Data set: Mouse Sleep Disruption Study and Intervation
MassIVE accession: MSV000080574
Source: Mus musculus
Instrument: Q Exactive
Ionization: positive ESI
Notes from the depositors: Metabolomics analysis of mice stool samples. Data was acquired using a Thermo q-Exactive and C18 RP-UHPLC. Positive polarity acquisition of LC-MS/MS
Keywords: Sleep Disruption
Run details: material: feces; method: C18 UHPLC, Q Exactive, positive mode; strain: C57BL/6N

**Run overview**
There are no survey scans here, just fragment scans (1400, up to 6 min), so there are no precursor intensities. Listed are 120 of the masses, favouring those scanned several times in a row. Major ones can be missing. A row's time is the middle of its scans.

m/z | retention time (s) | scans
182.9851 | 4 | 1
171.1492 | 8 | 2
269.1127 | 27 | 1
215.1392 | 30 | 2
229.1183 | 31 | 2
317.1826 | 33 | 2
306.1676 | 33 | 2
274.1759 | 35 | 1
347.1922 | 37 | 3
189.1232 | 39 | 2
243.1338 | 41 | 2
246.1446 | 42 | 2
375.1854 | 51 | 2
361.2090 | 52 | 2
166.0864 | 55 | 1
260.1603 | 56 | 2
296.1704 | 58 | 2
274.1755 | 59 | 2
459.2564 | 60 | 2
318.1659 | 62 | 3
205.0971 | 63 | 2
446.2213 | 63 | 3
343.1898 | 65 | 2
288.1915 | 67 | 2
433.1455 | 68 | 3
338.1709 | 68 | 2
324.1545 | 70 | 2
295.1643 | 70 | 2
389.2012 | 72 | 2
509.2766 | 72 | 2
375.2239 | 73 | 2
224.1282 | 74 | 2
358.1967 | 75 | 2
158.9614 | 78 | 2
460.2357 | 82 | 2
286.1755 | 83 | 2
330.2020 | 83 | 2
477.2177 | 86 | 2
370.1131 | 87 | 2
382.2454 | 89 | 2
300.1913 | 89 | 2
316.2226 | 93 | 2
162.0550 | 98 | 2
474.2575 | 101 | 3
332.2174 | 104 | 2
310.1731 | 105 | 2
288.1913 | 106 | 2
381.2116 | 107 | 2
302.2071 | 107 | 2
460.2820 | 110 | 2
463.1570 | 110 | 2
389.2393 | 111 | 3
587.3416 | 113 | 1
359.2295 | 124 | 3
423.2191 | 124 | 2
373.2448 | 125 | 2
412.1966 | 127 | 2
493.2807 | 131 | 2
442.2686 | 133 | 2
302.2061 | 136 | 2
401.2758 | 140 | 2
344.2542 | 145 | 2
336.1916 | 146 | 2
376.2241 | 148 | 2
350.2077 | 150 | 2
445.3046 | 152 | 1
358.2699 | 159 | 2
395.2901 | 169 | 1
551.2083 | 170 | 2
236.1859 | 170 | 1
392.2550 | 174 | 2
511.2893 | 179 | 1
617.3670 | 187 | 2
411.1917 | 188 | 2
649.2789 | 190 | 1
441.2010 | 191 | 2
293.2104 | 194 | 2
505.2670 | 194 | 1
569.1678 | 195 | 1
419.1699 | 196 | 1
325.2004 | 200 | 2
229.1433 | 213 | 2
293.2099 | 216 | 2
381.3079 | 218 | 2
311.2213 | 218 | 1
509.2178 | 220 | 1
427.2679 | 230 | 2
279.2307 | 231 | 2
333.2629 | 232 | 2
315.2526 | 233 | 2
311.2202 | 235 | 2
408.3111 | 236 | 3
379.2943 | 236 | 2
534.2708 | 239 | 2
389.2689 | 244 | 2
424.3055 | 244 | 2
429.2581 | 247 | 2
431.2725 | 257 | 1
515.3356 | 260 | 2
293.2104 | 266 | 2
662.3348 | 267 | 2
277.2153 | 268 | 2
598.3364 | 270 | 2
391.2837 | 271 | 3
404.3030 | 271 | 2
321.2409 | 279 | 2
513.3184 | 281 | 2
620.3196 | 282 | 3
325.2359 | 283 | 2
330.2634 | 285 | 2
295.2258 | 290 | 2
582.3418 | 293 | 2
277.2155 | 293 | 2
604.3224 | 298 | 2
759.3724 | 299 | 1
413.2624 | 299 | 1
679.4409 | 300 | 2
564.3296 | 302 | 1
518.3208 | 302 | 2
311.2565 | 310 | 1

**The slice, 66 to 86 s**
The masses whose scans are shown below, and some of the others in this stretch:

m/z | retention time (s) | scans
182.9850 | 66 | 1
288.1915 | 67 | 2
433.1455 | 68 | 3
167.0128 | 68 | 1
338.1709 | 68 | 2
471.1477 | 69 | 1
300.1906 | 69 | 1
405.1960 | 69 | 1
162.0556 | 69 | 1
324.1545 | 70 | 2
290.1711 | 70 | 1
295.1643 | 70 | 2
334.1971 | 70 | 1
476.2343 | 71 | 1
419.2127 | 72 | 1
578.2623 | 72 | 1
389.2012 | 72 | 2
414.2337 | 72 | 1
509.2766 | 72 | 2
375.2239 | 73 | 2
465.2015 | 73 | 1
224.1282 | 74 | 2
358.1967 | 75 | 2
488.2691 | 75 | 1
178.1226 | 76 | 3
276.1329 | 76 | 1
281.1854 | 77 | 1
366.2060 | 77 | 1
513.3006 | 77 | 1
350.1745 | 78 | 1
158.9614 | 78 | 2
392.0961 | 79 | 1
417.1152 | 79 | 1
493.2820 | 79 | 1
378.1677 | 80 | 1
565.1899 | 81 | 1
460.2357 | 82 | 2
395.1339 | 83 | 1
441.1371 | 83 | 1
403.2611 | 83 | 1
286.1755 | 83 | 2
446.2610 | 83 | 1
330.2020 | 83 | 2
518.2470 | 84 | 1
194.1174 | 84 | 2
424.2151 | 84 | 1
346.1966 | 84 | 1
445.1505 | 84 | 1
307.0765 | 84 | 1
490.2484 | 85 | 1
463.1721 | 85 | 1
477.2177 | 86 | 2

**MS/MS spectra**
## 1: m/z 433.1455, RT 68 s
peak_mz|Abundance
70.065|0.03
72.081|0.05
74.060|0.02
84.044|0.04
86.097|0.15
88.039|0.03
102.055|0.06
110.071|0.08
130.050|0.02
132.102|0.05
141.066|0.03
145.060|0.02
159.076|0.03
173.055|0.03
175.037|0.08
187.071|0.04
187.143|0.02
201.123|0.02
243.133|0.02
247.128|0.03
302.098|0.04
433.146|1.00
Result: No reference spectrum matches. Formula candidates: C18H21N6O7+ 0.09. Small ions: 173.055 C6H9N2O4+, 159.076 C6H11N2O3+, 145.060 C5H9N2O3+, 141.066 C6H9N2O2+, 130.050 C5H8NO3+, 102.055 C4H8NO2+, 88.039 C3H6NO2+, 86.097 C5H12N+, 84.044 C4H6NO+, 74.060 C3H8NO+, 72.081 C4H10N+, 70.065 C4H8N+. Possible markers: 86.097 (leucine or isoleucine immonium), 84.044 (glutamate or glutamine fragment), 70.065 (proline immonium).

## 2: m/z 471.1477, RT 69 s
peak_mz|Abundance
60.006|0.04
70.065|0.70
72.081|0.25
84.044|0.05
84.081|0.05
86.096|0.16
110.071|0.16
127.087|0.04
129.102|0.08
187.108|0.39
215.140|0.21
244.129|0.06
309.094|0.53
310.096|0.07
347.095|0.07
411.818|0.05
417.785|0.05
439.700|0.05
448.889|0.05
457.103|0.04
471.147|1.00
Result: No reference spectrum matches. Formula: undetermined. Mass differences fit C6H10O5 to 309.094. Small ions: 127.087 C6H11N2O+, 86.096 C5H12N+, 84.081 C5H10N+, 84.044 C4H6NO+, 72.081 C4H10N+, 70.065 C4H8N+. Possible markers: 86.096 (leucine or isoleucine immonium), 70.065 (proline immonium).

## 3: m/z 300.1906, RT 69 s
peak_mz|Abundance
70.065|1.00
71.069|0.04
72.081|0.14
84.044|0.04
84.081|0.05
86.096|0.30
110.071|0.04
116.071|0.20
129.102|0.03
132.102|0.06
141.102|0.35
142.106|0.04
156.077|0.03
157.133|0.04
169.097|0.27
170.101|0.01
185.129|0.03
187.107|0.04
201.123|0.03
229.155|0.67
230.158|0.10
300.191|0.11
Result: [M+H]+ of C14H25N3O4; a weak lead is Ala-Pro-Ile, CCC(C)C(NC(=O)C1CCCN1C(=O)C(C)N)C(=O)O or something close to it. Confidence 0.51. Likely class: Carboxylic acids and derivatives.
Structure candidates for C14H25N3O4 [M+H]+, most likely first: Ala-Pro-Ile, CCC(C)C(NC(=O)C1CCCN1C(=O)C(C)N)C(=O)O 0.11; Ala-Pro-Leu, CC(C)CC(NC(=O)C1CCCN1C(=O)C(C)N)C(=O)O 0.05; none of these 0.84
Peak formulas, by exact mass: 300.191 = C14H26N3O4+ precursor; 229.155 = C11H21N2O3+ loss of C3H5NO; 187.107 = C8H15N2O3+; 169.097 = C8H13N2O2+; 157.133 = C8H17N2O+; 141.102 = C7H13N2O+; 132.102 = C6H14NO2+; 116.071 = C5H10NO2+; 86.096 = C5H12N+; 84.081 = C5H10N+; 72.081 = C4H10N+; 70.065 = C4H8N+

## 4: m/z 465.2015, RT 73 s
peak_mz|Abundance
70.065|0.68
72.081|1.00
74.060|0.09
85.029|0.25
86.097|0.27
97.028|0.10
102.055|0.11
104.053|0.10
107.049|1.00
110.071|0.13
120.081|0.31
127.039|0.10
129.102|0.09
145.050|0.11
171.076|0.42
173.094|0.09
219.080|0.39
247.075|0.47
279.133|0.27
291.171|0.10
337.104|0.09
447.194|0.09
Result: C18H33N4O8S+; most likely C18H32N4O8S as [M+H]+. No structure assigned. Confidence 0.90.
Structure candidates for C18H32N4O8S [M+H]+, most likely first: CSCCC(NC(=O)C(N)CC(=O)O)C(=O)NC(C(=O)NC(C(=O)O)C(C)O)C(C)C (in silico) 0.15; none of these 0.85
Peak formulas, by exact mass: 337.104 = C12H21N2O7S+; 291.171 = C16H23N2O3+; 279.133 = C14H19N2O4+; 171.076 = C7H11N2O3+; 129.102 = C6H13N2O+; 127.039 = C6H7O3+; 120.081 = C8H10N+; 110.071 = C5H8N3+; 107.049 = C7H7O+; 104.053 = C4H10NS+; 102.055 = C4H8NO2+; 97.028 = C5H5O2+; 86.097 = C5H12N+; 85.029 = C4H5O2+; 74.060 = C3H8NO+; 72.081 = C4H10N+; 70.065 = C4H8N+

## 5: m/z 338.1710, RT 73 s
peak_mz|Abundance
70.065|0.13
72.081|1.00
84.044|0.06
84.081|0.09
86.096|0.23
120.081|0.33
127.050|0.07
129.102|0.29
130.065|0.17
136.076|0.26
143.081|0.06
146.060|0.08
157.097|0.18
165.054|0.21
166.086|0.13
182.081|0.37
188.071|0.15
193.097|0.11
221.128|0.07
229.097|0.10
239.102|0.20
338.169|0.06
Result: [M+H]+ of C16H23N3O5; a weak lead is Val-Gly-Tyr, CC(C)C(N)C(=O)NCC(=O)NC(Cc1ccc(O)cc1)C(=O)O or something close to it. Confidence 0.52.
Structure candidates for C16H23N3O5 [M+H]+, most likely first: Val-Gly-Tyr, CC(C)C(N)C(=O)NCC(=O)NC(Cc1ccc(O)cc1)C(=O)O 0.34; Gly-Val-Tyr, CC(C)C(NC(=O)CN)C(=O)NC(Cc1ccc(O)cc1)C(=O)O 0.08; none of these 0.58
Peak formulas, by exact mass: 338.169 = C16H24N3O5+ precursor; 239.102 = C11H15N2O4+ loss of C5H9NO; 229.097 = C13H13N2O2+; 221.128 = C12H17N2O2+; 193.097 = C10H13N2O2+; 188.071 = C11H10NO2+; 182.081 = C9H12NO3+; 166.086 = C9H12NO2+; 165.054 = C9H9O3+; 157.097 = C7H13N2O2+; 146.060 = C9H8NO+; 143.081 = C6H11N2O2+; 136.076 = C8H10NO+; 130.065 = C9H8N+; 129.102 = C6H13N2O+; 127.050 = C5H7N2O2+; 120.081 = C8H10N+; 86.096 = C5H12N+; 84.081 = C5H10N+; 84.044 = C4H6NO+; 72.081 = C4H10N+; 70.065 = C4H8N+

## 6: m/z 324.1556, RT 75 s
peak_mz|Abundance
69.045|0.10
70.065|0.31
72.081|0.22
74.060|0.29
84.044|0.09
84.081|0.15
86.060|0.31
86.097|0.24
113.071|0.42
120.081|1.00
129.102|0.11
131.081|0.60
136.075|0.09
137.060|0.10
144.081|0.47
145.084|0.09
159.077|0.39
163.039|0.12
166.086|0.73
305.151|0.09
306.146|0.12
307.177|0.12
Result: [M+H]+ of C15H21N3O5; probably Ala-Ser-Phe, CC(N)C(=O)NC(CO)C(=O)NC(Cc1ccccc1)C(=O)O or a near isomer. Confidence 0.72. Likely class: Polypeptides.
Peak formulas, by exact mass: 306.146 = C15H20N3O4+ loss of H2O; 166.086 = C9H12NO2+; 163.039 = C9H7O3+; 159.077 = C6H11N2O3+; 144.081 = C10H10N+; 137.060 = C8H9O2+; 136.075 = C8H10NO+; 131.081 = C5H11N2O2+; 129.102 = C6H13N2O+; 120.081 = C8H10N+; 113.071 = C5H9N2O+; 86.097 = C5H12N+; 86.060 = C4H8NO+; 84.081 = C5H10N+; 84.044 = C4H6NO+; 74.060 = C3H8NO+; 72.081 = C4H10N+; 70.065 = C4H8N+; 69.045 = C3H5N2+

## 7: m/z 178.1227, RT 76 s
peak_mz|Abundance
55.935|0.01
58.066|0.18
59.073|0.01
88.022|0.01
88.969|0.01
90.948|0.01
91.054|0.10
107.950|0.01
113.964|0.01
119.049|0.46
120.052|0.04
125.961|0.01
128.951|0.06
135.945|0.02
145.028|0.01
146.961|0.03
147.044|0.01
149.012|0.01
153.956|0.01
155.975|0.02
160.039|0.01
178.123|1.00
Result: [M]+ of C11H16NO, probably trimethyl(phenacyl)azanium, C[N+](C)(C)CC(=O)c1ccccc1. Confidence 0.76.
Structure candidates for C11H16NO [M]+, most likely first: trimethyl(phenacyl)azanium, C[N+](C)(C)CC(=O)c1ccccc1 0.76; none of these 0.24
Peak formulas, by exact mass: 178.123 = C11H16NO+ precursor; 119.049 = C8H7O+ (*CC(=O)c1ccccc1); 91.054 = C7H7+ loss of C4H9NO; 58.066 = C3H8N+ dimethyliminium

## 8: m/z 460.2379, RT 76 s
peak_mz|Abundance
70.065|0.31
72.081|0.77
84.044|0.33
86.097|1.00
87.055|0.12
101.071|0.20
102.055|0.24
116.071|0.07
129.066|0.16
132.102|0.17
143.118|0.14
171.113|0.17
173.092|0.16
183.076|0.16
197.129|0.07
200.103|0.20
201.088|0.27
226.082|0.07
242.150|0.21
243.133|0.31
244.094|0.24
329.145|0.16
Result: C19H34N5O8+; most likely C19H33N5O8 as [M+H]+. No structure assigned. Confidence 0.84.
Peak formulas, by exact mass: 329.145 = C13H21N4O6+; 244.094 = C9H14N3O5+; 243.133 = C11H19N2O4+; 242.150 = C11H20N3O3+; 226.082 = C9H12N3O4+; 201.088 = C8H13N2O4+; 200.103 = C8H14N3O3+; 197.129 = C10H17N2O2+; 183.076 = C8H11N2O3+; 173.092 = C7H13N2O3+; 171.113 = C8H15N2O2+; 143.118 = C7H15N2O+; 132.102 = C6H14NO2+; 129.066 = C5H9N2O2+; 116.071 = C5H10NO2+; 102.055 = C4H8NO2+; 101.071 = C4H9N2O+; 87.055 = C3H7N2O+; 86.097 = C5H12N+; 84.044 = C4H6NO+; 72.081 = C4H10N+; 70.065 = C4H8N+

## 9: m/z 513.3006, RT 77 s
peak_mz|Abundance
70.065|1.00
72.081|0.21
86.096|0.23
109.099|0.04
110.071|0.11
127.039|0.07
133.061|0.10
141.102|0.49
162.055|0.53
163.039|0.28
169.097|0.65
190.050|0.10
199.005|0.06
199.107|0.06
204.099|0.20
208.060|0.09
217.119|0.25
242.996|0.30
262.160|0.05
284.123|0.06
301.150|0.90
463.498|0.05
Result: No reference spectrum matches. Formula: undetermined. Small ions: 86.096 C5H12N+, 72.081 C4H10N+, 70.065 C4H8N+. Possible markers: 86.096 (leucine or isoleucine immonium), 70.065 (proline immonium).

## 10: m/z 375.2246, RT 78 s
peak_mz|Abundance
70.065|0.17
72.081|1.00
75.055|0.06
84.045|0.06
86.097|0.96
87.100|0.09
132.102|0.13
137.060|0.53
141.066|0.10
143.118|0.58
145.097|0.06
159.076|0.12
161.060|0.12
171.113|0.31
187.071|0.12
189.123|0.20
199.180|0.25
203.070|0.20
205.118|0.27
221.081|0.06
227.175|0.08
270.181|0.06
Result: Ion formula probably C16H31N4O6+. A better scan would help confirm this. Confidence 0.87.
Peak formulas, by exact mass: 270.181 = C13H24N3O3+; 227.175 = C12H23N2O2+; 205.118 = C8H17N2O4+; 203.070 = C12H11O3+; 199.180 = C11H23N2O+; 189.123 = C8H17N2O3+; 187.071 = C7H11N2O4+; 171.113 = C8H15N2O2+; 161.060 = C10H9O2+; 159.076 = C6H11N2O3+; 145.097 = C6H13N2O2+; 143.118 = C7H15N2O+; 141.066 = C6H9N2O2+; 137.060 = C8H9O2+; 132.102 = C6H14NO2+; 86.097 = C5H12N+; 84.045 = C4H6NO+; 75.055 = C2H7N2O+; 72.081 = C4H10N+; 70.065 = C4H8N+

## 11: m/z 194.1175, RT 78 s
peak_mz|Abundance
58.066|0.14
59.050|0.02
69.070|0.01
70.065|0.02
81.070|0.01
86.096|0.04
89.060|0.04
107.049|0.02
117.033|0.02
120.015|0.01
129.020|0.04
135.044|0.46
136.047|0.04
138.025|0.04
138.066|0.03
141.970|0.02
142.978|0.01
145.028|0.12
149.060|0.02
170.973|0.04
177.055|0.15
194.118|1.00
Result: Ion formula probably C11H16NO2+. Confidence 0.79.
Structure candidates for C11H16NO2 [M]+, most likely first: (4-carboxyphenyl)methyl-trimethylazanium, C[N+](C)(C)Cc1ccc(C(=O)O)cc1 0.16; none of these 0.84
Peak formulas, by exact mass: 194.118 = C11H16NO2+ precursor; 149.060 = C9H9O2+ loss of C2H7N; 135.044 = C8H7O2+ loss of C3H9N; 117.033 = C8H5O+; 107.049 = C7H7O+ loss of C4H9NO; 86.096 = C5H12N+; 59.050 = C3H7O+; 58.066 = C3H8N+

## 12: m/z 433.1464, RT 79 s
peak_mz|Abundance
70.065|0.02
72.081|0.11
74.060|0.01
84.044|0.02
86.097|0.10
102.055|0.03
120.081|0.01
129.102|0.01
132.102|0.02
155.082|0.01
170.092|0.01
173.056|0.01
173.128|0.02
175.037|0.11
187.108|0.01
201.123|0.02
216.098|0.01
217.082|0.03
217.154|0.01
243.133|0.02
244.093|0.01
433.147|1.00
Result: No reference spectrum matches. Formula: undetermined. Small ions: 120.081 C8H10N+, 102.055 C4H8NO2+, 86.097 C5H12N+, 84.044 C4H6NO+, 74.060 C3H8NO+, 72.081 C4H10N+, 70.065 C4H8N+. Possible markers: 86.097 (leucine or isoleucine immonium), 84.044 (glutamate or glutamine fragment), 70.065 (proline immonium).

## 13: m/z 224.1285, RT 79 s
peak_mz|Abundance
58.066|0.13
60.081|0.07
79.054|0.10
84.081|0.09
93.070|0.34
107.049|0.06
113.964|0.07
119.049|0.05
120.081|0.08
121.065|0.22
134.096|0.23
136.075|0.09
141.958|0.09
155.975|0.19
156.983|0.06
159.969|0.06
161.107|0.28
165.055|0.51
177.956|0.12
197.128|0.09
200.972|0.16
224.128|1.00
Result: Composition C12H18NO3+; not identified further. A better scan would help confirm this. Confidence 0.97.
Peak formulas, by exact mass: 224.128 = C12H18NO3+ precursor; 165.055 = C9H9O3+ loss of C3H9N; 136.075 = C8H10NO+ loss of C4H8O2; 134.096 = C9H12N+ loss of C3H6O3; 121.065 = C8H9O+; 120.081 = C8H10N+; 119.049 = C8H7O+; 107.049 = C7H7O+; 93.070 = C7H9+; 84.081 = C5H10N+; 79.054 = C6H7+; 60.081 = C3H10N+; 58.066 = C3H8N+

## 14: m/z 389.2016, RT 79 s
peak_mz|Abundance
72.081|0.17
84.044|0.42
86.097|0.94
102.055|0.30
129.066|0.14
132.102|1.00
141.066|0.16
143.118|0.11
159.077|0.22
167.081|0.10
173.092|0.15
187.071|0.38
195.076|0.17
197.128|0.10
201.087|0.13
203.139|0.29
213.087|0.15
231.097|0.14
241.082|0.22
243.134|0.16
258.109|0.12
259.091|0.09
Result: C16H29N4O7+; most likely C16H28N4O7 as [M+H]+. No structure assigned. A better scan would help confirm this. Confidence 0.91.
Peak formulas, by exact mass: 259.091 = C10H15N2O6+; 258.109 = C10H16N3O5+; 243.134 = C11H19N2O4+; 241.082 = C10H13N2O5+; 231.097 = C9H15N2O5+; 213.087 = C9H13N2O4+; 203.139 = C9H19N2O3+; 201.087 = C8H13N2O4+; 197.128 = C10H17N2O2+; 195.076 = C9H11N2O3+; 187.071 = C7H11N2O4+; 173.092 = C7H13N2O3+; 167.081 = C8H11N2O2+; 159.077 = C6H11N2O3+; 143.118 = C7H15N2O+; 141.066 = C6H9N2O2+; 132.102 = C6H14NO2+; 129.066 = C5H9N2O2+; 102.055 = C4H8NO2+; 86.097 = C5H12N+; 84.044 = C4H6NO+; 72.081 = C4H10N+

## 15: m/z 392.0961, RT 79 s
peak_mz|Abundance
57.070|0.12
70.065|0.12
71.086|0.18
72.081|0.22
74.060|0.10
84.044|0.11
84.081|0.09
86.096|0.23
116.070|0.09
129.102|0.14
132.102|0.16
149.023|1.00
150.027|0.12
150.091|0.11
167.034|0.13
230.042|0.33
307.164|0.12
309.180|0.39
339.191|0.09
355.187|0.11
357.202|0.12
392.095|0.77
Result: C16H19NNaO9+; most likely C16H19NO9 as [M+Na]+. No structure assigned. Another ion of the same compound would help confirm this. Confidence 0.84.
Peak formulas, by exact mass: 392.095 = C16H19NNaO9+ precursor; 230.042 = C10H9NNaO4+; 167.034 = C8H7O4+; 150.091 = C9H12NO+; 149.023 = C8H5O3+; 132.102 = C6H14NO2+; 116.070 = C5H10NO2+; 86.096 = C5H12N+; 84.081 = C5H10N+; 84.044 = C4H6NO+; 74.060 = C3H8NO+; 72.081 = C4H10N+; 71.086 = C5H11+; 70.065 = C4H8N+; 57.070 = C4H9+

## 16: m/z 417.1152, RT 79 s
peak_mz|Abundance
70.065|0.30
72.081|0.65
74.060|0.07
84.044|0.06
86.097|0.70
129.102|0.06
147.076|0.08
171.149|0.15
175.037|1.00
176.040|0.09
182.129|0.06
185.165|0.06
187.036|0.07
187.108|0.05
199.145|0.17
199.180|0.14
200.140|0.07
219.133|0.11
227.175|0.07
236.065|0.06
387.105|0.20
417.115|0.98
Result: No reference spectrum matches. Formula: undetermined. Mass differences fit CH2O to 387.105. Small ions: 147.076 C5H11N2O3+, 86.097 C5H12N+, 84.044 C4H6NO+, 74.060 C3H8NO+, 72.081 C4H10N+, 70.065 C4H8N+. Possible markers: 86.097 (leucine or isoleucine immonium), 70.065 (proline immonium).

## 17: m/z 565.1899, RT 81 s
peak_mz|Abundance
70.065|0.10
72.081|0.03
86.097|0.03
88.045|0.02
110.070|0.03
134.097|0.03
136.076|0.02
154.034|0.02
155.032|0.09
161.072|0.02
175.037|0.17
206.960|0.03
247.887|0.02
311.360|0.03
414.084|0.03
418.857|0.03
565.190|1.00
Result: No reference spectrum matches. Formula: undetermined. Small ions: 134.097 C9H12N+, 86.097 C5H12N+, 72.081 C4H10N+, 70.065 C4H8N+. Possible markers: 86.097 (leucine or isoleucine immonium), 70.065 (proline immonium).

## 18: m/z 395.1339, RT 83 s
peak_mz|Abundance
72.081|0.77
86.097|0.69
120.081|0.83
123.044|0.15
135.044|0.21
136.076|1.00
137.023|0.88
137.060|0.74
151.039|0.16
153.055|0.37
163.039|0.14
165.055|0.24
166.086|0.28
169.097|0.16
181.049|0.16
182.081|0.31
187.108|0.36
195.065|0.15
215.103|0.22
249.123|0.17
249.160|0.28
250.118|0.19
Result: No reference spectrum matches. Formula candidates: C20H19N4O5+ 0.18. Small ions: 120.081 C8H10N+, 86.097 C5H12N+, 72.081 C4H10N+. Possible markers: 120.081 (phenylalanine immonium), 86.097 (leucine or isoleucine immonium).

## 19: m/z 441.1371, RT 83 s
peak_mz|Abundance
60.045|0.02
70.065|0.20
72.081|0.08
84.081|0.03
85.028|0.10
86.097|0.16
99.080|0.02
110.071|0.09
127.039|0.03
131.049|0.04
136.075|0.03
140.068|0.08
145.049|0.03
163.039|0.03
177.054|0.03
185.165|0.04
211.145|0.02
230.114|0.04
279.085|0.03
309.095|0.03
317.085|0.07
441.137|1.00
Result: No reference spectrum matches. Formula: undetermined. Mass differences fit C5H8O4 to 309.095, C6H10O5 to 279.085. Small ions: 86.097 C5H12N+, 85.028 C4H5O2+, 84.081 C5H10N+, 72.081 C4H10N+, 70.065 C4H8N+, 60.045 C2H6NO+. Possible markers: 86.097 (leucine or isoleucine immonium), 84.081 (lysine or pipecolate immonium), 70.065 (proline immonium).

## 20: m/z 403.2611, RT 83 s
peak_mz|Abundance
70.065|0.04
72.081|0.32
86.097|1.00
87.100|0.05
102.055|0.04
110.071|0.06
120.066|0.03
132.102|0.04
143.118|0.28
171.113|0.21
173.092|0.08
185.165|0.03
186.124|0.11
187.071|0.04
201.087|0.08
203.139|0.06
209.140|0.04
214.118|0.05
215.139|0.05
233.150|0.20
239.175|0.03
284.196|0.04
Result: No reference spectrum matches. Formula candidates: C20H39N2O4S+ 0.18. Small ions: 86.097 C5H12N+, 72.081 C4H10N+. Possible markers: 86.097 (leucine or isoleucine immonium).

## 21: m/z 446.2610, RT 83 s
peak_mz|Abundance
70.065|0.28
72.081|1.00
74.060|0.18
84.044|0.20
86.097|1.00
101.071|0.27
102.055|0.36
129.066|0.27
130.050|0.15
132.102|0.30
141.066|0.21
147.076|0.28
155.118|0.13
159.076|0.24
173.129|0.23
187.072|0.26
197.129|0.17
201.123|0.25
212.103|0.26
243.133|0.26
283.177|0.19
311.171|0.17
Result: C19H36N5O7+; most likely C19H35N5O7 as [M+H]+. No structure assigned. A better scan would help confirm this. Confidence 0.78.
Peak formulas, by exact mass: 311.171 = C14H23N4O4+; 243.133 = C11H19N2O4+; 212.103 = C9H14N3O3+; 201.123 = C9H17N2O3+; 197.129 = C10H17N2O2+; 187.072 = C7H11N2O4+; 173.129 = C8H17N2O2+; 159.076 = C6H11N2O3+; 155.118 = C8H15N2O+; 147.076 = C5H11N2O3+; 141.066 = C6H9N2O2+; 132.102 = C6H14NO2+; 130.050 = C5H8NO3+; 129.066 = C5H9N2O2+; 102.055 = C4H8NO2+; 101.071 = C4H9N2O+; 86.097 = C5H12N+; 84.044 = C4H6NO+; 74.060 = C3H8NO+; 72.081 = C4H10N+; 70.065 = C4H8N+

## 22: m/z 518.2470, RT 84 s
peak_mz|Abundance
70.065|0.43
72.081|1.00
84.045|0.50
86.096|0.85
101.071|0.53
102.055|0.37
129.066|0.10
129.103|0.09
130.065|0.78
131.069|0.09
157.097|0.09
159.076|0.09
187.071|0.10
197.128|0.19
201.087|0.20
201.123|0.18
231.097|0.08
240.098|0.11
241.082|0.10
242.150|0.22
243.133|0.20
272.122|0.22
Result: C21H36N5O10+; most likely C21H35N5O10 as [M+H]+. No structure assigned. Confidence 0.70.
Peak formulas, by exact mass: 272.122 = C11H18N3O5+; 243.133 = C11H19N2O4+; 242.150 = C11H20N3O3+; 241.082 = C10H13N2O5+; 240.098 = C10H14N3O4+; 231.097 = C9H15N2O5+; 201.123 = C9H17N2O3+; 201.087 = C8H13N2O4+; 197.128 = C10H17N2O2+; 187.071 = C7H11N2O4+; 159.076 = C6H11N2O3+; 157.097 = C7H13N2O2+; 130.065 = C9H8N+; 129.103 = C6H13N2O+; 129.066 = C5H9N2O2+; 102.055 = C4H8NO2+; 101.071 = C4H9N2O+; 86.096 = C5H12N+; 84.045 = C4H6NO+; 72.081 = C4H10N+; 70.065 = C4H8N+

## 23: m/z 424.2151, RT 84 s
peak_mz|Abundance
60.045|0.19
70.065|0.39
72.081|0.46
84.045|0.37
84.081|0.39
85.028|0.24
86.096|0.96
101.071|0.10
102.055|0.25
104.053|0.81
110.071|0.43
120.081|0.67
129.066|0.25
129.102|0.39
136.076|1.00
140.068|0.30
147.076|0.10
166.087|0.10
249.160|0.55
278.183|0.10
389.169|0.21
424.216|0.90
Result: Ion formula probably C17H31N5NaO6+. Another ion of the same compound would help confirm this. Confidence 0.71.
Peak formulas, by exact mass: 424.216 = C17H31N5NaO6+ precursor; 249.160 = C14H21N2O2+; 166.087 = C9H12NO2+; 147.076 = C5H11N2O3+; 140.068 = C5H11NNaO2+; 136.076 = C8H10NO+; 129.102 = C6H13N2O+; 129.066 = C5H9N2O2+; 120.081 = C8H10N+; 110.071 = C5H8N3+; 102.055 = C4H8NO2+; 101.071 = C4H9N2O+; 86.096 = C5H12N+; 85.028 = C4H5O2+; 84.081 = C5H10N+; 84.045 = C4H6NO+; 72.081 = C4H10N+; 70.065 = C4H8N+; 60.045 = C2H6NO+

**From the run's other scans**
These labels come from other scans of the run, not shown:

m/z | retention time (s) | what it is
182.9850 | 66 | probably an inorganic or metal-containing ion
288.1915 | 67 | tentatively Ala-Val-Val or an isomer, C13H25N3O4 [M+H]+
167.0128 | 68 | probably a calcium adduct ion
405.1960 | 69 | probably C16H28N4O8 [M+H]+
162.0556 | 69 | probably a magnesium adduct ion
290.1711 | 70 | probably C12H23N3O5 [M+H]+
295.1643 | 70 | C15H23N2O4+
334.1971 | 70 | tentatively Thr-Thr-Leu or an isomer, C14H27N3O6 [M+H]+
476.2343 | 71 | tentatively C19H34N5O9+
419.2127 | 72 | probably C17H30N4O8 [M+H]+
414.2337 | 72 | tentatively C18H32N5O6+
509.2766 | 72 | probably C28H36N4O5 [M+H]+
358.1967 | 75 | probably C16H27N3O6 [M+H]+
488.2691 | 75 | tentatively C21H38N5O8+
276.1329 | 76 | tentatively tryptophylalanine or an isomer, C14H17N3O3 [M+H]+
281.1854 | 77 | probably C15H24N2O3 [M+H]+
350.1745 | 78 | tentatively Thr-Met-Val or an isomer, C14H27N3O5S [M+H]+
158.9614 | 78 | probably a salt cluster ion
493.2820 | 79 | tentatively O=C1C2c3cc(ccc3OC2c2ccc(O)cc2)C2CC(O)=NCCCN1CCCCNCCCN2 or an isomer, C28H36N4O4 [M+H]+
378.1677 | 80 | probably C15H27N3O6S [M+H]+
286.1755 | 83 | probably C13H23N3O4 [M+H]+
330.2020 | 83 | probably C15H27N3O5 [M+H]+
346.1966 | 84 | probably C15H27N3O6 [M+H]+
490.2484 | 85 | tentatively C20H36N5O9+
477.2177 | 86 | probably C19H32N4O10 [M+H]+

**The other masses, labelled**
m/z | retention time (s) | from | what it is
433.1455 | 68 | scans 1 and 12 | unknown
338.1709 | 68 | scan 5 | tentatively Val-Gly-Tyr or an isomer, C16H23N3O5 [M+H]+
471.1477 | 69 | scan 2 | unknown
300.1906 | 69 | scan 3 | tentatively Ala-Pro-Ile or an isomer, C14H25N3O4 [M+H]+
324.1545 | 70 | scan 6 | likely Ala-Ser-Phe or an isomer, C15H21N3O5 [M+H]+
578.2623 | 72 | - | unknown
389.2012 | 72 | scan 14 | probably C16H28N4O7 [M+H]+
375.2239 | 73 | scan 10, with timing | probably [M+NH4]+ of the molecule that gives 358.1967 (C16H27N3O6)
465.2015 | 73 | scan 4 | probably C18H32N4O8S [M+H]+
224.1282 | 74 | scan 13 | probably C12H18NO3+
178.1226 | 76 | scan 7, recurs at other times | likely trimethyl(phenacyl)azanium, C11H16NO [M]+ (perhaps background, or a peak's tail)
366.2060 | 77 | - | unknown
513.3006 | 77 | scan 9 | unknown
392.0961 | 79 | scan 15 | probably C16H19NO9 [M+Na]+
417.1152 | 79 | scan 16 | unknown
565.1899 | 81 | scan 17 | unknown
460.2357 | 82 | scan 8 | probably C19H33N5O8 [M+H]+
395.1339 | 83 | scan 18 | unknown
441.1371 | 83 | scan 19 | unknown
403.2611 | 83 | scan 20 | unknown
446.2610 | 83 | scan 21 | probably C19H35N5O7 [M+H]+
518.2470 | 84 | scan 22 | probably C21H35N5O10 [M+H]+
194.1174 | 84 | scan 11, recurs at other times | tentatively C11H16NO2+ (perhaps background, or a peak's tail)
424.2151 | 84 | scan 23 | tentatively C17H31N5NaO6+
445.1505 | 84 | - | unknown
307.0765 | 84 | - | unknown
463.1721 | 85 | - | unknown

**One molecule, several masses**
- At 75 s, 2 masses probably come from one molecule, C16H27N3O6: 358.1967 [M+H]+ and 375.2239 [M+NH4]+.